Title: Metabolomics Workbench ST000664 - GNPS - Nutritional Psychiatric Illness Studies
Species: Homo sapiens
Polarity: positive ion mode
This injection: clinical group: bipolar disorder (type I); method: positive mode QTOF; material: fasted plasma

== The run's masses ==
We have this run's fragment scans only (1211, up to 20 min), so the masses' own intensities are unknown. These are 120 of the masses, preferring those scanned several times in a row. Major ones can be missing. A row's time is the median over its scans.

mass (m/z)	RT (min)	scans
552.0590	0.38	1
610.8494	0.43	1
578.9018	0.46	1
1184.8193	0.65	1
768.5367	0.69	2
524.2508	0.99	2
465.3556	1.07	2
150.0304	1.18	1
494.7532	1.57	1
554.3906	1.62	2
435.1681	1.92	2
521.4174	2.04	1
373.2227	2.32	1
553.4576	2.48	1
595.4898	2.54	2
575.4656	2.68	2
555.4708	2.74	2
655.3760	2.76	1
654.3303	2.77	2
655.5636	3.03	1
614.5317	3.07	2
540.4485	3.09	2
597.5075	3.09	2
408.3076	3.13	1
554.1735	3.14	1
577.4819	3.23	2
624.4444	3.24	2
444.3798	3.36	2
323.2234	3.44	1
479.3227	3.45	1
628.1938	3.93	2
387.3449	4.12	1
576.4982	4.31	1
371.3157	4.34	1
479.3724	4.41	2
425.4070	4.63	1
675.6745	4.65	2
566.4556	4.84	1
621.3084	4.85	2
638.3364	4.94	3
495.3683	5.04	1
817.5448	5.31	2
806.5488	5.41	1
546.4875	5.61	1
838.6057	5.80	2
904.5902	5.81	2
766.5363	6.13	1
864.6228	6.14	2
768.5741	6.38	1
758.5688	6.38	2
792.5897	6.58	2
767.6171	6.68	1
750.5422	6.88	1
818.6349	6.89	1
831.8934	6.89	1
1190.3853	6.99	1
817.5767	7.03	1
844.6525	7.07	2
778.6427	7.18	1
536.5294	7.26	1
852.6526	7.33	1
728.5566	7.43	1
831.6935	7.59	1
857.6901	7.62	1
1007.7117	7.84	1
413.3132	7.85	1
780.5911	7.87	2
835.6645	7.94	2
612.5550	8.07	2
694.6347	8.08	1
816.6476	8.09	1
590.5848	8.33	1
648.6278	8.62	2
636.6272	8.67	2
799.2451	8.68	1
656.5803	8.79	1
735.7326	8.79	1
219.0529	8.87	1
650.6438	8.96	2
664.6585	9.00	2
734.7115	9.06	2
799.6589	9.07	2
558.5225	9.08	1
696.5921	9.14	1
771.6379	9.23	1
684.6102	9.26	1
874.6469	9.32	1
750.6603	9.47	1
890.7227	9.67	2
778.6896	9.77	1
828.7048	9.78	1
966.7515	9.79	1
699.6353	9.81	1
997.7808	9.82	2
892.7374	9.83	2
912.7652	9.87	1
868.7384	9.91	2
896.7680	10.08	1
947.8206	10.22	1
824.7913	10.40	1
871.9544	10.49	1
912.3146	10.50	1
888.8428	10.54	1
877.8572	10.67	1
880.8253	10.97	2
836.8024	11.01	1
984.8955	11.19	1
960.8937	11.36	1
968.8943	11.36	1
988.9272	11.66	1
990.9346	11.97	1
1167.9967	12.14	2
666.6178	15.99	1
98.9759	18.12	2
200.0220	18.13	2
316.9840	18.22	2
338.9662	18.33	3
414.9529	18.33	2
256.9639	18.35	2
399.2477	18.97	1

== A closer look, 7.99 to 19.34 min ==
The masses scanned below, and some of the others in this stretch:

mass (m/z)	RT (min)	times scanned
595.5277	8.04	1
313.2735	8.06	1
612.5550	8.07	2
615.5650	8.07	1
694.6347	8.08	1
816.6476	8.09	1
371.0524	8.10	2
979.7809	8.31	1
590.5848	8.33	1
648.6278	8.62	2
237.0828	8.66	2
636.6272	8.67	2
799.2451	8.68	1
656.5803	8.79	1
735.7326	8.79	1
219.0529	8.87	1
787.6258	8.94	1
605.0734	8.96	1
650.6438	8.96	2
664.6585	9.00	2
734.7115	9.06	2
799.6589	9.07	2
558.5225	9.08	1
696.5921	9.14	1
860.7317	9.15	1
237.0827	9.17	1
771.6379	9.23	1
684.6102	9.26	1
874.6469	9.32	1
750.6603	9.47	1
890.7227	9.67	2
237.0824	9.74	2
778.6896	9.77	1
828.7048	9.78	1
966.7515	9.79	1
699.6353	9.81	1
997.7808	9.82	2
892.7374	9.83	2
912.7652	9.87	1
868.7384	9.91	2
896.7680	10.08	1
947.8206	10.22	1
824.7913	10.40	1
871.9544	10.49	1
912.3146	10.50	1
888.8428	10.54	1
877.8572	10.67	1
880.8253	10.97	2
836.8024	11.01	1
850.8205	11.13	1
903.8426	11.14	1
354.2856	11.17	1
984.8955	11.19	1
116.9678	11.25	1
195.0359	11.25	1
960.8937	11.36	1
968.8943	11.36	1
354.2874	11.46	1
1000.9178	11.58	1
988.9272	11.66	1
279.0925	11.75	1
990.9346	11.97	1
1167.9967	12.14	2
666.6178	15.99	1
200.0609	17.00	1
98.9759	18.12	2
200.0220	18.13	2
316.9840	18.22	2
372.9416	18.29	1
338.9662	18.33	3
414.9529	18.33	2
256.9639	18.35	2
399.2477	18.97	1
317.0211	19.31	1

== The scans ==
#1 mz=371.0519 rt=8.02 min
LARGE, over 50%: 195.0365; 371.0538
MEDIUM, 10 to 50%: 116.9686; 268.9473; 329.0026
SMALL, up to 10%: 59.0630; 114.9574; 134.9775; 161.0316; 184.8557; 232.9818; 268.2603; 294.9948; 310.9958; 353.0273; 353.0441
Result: Likely metal adduct ion.

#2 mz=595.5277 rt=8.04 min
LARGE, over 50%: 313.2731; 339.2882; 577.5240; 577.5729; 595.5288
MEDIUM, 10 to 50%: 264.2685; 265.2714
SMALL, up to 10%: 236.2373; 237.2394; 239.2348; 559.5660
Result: The ion is C37H71O5+. Class: Glycerolipids.
Annotated peaks:
- 313.2731: C19H37O3+
- 339.2882: C21H39O3+
- 577.5240: C37H69O4+
- 595.5288: C37H71O5+ precursor

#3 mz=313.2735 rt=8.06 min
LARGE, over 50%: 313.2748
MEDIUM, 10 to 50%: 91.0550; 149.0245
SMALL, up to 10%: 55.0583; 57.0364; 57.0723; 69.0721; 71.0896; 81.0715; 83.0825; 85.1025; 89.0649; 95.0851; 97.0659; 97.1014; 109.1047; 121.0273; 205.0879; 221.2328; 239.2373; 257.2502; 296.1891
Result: Best ion formula, uncertain: C19H37O3+. Possibly formed in the source.

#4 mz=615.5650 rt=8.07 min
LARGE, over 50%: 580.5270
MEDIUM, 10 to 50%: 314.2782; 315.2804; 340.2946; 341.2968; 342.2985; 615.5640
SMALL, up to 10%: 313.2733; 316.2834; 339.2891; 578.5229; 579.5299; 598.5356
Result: Neutral losses: H2O + NH3 to 580.5270. Tentative formulas, best first: C36H75N2O5+, score 0.80. The first would be C36H71NO5 as [M+NH4]+. If C36H75N2O5+: assigned ions: 580.5270 C36H70NO4+, 342.2985 C20H40NO3+, 315.2804 C21H35N2+, 313.2733 C19H37O3+. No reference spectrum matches.

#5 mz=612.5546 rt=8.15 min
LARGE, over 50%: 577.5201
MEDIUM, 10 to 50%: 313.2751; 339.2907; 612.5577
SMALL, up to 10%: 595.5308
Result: diacylglycerol; DG 16:0_18:1; C37H70O5; [M+NH4]+. Chain lengths come from the fragments; sn-positions and double-bond positions are open.
Annotated peaks:
- 313.2751: C19H37O3+
- 339.2907: C21H39O3+
- 577.5201: C37H69O4+
- 595.5308: C37H71O5+
- 612.5577: C37H74NO5+ precursor

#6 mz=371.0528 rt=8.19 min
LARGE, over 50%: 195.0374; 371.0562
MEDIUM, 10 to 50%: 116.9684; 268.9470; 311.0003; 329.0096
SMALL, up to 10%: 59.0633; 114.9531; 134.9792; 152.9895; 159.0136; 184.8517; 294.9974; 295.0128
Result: Likely metal adduct ion.

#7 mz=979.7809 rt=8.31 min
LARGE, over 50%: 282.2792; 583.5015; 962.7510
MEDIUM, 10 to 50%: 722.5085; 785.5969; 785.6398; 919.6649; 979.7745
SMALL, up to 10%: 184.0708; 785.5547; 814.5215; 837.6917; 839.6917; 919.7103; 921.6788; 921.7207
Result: Best ion formula, uncertain: C57H108N2O8P+. Class: Glycerophospholipids.
Annotated peaks:
- 282.2792: C18H36NO+
- 722.5085: C41H73NO7P+
- 785.5969: C44H84NO8P+•
- 839.6917: C50H96O7P+
- 919.7103: C55H100O8P+
- 979.7745: C57H108N2O8P+ precursor

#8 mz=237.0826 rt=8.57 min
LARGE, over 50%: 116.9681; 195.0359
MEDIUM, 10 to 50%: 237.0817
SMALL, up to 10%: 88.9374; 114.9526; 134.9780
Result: Likely inorganic or metal-containing ion.

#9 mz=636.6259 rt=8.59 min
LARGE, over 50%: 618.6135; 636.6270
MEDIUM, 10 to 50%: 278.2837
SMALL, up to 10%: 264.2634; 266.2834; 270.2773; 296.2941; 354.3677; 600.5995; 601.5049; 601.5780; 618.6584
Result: The ion is C41H82NO3+. This scan alone may not settle the call.

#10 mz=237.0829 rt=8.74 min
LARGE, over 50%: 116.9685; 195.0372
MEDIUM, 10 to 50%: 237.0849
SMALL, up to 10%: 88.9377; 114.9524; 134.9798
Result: Likely inorganic or metal-containing ion.

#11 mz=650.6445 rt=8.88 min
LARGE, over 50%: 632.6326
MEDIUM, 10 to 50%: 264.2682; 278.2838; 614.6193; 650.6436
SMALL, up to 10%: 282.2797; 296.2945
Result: A weak lead: Cer 42:1;O2, C42H83NO3, [M+H]+.
Annotated peaks:
- 264.2682: C18H34N+
- 278.2838: C19H36N+
- 282.2797: C18H36NO+
- 632.6326: C42H82NO2+
- 650.6436: C42H84NO3+ precursor

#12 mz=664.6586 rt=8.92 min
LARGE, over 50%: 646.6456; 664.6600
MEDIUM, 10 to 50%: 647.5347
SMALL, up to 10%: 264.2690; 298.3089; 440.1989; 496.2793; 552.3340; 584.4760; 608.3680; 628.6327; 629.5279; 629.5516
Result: The ion is C43H86NO3+. This scan alone may not settle the call.

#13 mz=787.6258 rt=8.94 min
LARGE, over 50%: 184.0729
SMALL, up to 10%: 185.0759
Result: Best ion formula, uncertain: C44H88N2O7P+.
Annotated peaks:
- 184.0729: C5H15NO4P+

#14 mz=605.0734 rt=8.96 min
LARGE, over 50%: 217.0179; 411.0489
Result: Tentative formulas, best first: C26H21O17+, score 0.25. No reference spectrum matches.

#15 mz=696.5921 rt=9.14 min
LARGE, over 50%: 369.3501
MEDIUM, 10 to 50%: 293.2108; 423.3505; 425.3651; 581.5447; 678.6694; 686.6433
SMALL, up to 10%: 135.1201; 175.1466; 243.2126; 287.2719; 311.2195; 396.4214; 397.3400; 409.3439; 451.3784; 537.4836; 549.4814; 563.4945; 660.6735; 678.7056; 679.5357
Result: Likely formula C45H74O4 ([M+NH4]+, ion C45H78NO4+). Class: Steroids and steroid derivatives. This scan alone may not settle the call.
Annotated peaks:
- 243.2126: C18H27+
- 287.2719: C21H35+
- 293.2108: C18H29O3+
- 369.3501: C27H45+
- 423.3505: C29H45NO+•
- 425.3651: C26H49O4+
- 451.3784: C28H51O4+

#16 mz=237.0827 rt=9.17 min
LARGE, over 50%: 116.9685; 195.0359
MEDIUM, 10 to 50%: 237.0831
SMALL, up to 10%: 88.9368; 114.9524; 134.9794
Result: Likely inorganic or metal-containing ion.

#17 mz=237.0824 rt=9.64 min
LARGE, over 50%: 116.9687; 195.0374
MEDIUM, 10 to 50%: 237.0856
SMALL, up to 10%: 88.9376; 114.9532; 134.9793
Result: Likely inorganic or metal-containing ion.

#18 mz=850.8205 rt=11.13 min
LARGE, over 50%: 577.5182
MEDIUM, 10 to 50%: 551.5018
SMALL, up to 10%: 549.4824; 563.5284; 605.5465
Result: Best ion formula, uncertain: C54H108NO5+.

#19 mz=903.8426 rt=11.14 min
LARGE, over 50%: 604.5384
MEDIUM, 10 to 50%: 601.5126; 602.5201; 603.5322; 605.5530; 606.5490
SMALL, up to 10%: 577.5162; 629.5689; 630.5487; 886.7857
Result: Best ion formula, uncertain: C58H111O6+. Another ion of the same compound would help confirm this.

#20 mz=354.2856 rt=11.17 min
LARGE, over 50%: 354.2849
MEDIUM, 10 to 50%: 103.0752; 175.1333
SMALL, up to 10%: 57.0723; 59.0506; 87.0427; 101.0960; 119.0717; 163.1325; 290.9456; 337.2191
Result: [M+NH4]+ of C17H36O6; a weak lead is CCCCOCCOCCOCOCCOCCOCCCC or something close to it. Class: Organooxygen compounds.
Annotated peaks:
- 101.0960: C6H13O+
- 103.0752: C5H11O2+
- 163.1325: C8H19O3+
- 175.1333: C9H19O3+
- 354.2849: C17H40NO6+ precursor
Candidates for C17H36O6 [M+NH4]+, with the chance of each:
- CCCCOCCOCCOCOCCOCCOCCCC: 0.39
- something else: 0.61

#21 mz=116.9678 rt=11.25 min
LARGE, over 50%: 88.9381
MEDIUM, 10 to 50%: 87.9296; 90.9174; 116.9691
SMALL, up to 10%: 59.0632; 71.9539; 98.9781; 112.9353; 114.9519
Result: Likely inorganic or metal-containing ion.

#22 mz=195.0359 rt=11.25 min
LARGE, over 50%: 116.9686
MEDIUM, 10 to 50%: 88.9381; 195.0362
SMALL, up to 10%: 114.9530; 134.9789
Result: Likely inorganic or metal-containing ion.

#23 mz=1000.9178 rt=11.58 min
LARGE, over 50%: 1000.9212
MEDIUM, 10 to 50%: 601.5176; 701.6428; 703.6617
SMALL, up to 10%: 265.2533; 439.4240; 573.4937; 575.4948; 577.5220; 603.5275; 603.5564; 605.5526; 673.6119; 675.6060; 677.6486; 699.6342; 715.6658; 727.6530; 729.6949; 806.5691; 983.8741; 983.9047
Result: Likely formula C64H118O6 ([M+NH4]+, ion C64H122NO6+). This scan alone may not settle the call.
Annotated peaks:
- 575.4948: C36H65NO4+•
- 577.5220: C37H69O4+
- 601.5176: C39H69O4+
- 603.5564: C36H75O6+
- 605.5526: C39H73O4+
- 673.6119: C44H81O4+
- 677.6486: C44H85O4+
- 699.6342: C46H83O4+
- 701.6428: C46H85O4+
- 703.6617: C46H87O4+
- 715.6658: C47H87O4+
- 727.6530: C47H85NO4+•
- 729.6949: C45H93O6+
- 983.9047: C64H119O6+
- 1000.9212: C64H122NO6+ precursor

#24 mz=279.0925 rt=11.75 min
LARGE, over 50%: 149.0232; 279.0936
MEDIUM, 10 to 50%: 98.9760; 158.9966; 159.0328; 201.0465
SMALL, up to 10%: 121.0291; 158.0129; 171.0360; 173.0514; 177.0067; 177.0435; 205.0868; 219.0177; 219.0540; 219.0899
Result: The ion is C18H16OP+.

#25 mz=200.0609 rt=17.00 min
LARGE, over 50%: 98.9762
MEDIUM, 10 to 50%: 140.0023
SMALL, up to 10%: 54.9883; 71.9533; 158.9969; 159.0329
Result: Reads as calcium adduct ion (CaC7H14NO3+).

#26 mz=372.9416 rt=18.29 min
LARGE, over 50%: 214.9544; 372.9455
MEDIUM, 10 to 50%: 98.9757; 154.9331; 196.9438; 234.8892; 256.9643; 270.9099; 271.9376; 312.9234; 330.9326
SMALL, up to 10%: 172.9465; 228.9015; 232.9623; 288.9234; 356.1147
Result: Neutral losses: C2H2O to 330.9326, C2H4O2 to 312.9234. No formula scored well. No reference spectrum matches.

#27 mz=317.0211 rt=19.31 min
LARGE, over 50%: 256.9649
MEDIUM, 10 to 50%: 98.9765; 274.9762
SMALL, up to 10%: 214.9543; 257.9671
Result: Likely inorganic or metal-containing ion.

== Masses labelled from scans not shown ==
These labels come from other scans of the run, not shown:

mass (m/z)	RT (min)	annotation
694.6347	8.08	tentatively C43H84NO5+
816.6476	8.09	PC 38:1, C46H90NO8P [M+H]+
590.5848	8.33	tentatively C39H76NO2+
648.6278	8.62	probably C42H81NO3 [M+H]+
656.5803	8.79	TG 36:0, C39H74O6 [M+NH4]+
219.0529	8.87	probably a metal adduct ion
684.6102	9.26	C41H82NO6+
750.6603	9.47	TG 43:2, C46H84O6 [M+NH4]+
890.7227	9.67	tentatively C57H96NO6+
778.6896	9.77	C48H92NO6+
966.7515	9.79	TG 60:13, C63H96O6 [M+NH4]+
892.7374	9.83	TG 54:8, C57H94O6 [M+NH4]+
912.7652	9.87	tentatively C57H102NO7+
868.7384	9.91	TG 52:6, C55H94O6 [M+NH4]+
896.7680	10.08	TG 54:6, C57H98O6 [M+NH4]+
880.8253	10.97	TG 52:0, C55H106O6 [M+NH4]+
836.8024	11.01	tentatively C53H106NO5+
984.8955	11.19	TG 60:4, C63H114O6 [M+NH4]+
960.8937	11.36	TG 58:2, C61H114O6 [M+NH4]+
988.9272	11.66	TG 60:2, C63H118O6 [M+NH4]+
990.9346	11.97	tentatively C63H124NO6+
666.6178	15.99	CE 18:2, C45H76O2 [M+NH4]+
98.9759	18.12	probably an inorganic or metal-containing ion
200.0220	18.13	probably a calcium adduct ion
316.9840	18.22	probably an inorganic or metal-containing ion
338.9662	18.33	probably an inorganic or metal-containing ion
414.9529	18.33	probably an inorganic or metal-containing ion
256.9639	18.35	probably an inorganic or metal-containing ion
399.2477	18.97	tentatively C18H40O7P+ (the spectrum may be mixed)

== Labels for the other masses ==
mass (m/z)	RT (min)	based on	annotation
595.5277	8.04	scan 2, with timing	probably [M+H]+ of the molecule that gives 612.5550 (DG 16:0_18:1)
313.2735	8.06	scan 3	tentatively C19H37O3+
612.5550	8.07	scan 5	DG 16:0_18:1, C37H70O5 [M+NH4]+
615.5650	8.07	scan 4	no label
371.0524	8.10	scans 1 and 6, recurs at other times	probably a metal adduct ion (perhaps background, or a peak's tail)
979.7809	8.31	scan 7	tentatively C57H108N2O8P+
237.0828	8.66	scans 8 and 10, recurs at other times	probably an inorganic or metal-containing ion (perhaps background, or a peak's tail)
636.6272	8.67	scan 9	probably C41H82NO3+
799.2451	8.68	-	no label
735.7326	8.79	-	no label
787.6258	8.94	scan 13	tentatively C44H88N2O7P+
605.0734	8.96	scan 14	no label
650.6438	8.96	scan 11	tentatively Cer 42:1;O2, C42H83NO3 [M+H]+
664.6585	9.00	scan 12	probably C43H86NO3+
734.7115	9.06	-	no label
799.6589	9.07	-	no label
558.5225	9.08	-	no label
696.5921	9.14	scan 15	probably C45H74O4 [M+NH4]+
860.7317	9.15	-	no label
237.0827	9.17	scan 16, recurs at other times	probably an inorganic or metal-containing ion (perhaps background, or a peak's tail)
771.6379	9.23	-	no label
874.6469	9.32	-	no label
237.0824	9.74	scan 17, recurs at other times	probably an inorganic or metal-containing ion (perhaps background, or a peak's tail)
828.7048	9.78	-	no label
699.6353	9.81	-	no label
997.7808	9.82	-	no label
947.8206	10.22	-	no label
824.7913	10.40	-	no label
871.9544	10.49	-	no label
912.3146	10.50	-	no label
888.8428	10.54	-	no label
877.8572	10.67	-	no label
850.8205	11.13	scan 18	tentatively C54H108NO5+
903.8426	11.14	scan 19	tentatively C58H111O6+
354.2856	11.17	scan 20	tentatively CCCCOCCOCCOCOCCOCCOCCCC or an isomer, C17H36O6 [M+NH4]+, usually a lab contaminant
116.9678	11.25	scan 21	probably an inorganic or metal-containing ion
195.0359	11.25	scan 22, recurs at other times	probably an inorganic or metal-containing ion (perhaps background, or a peak's tail)
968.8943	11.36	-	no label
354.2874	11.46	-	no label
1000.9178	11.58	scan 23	probably C64H118O6 [M+NH4]+
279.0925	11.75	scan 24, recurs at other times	probably C18H16OP+ (perhaps background, or a peak's tail)
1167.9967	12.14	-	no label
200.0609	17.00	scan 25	probably a calcium adduct ion
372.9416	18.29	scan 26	no label
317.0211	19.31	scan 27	probably an inorganic or metal-containing ion

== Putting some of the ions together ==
- At 8.07 min, 2 masses probably come from one molecule, DG 16:0_18:1 (C37H70O5): 612.5550 [M+NH4]+ and 595.5277 [M+H]+.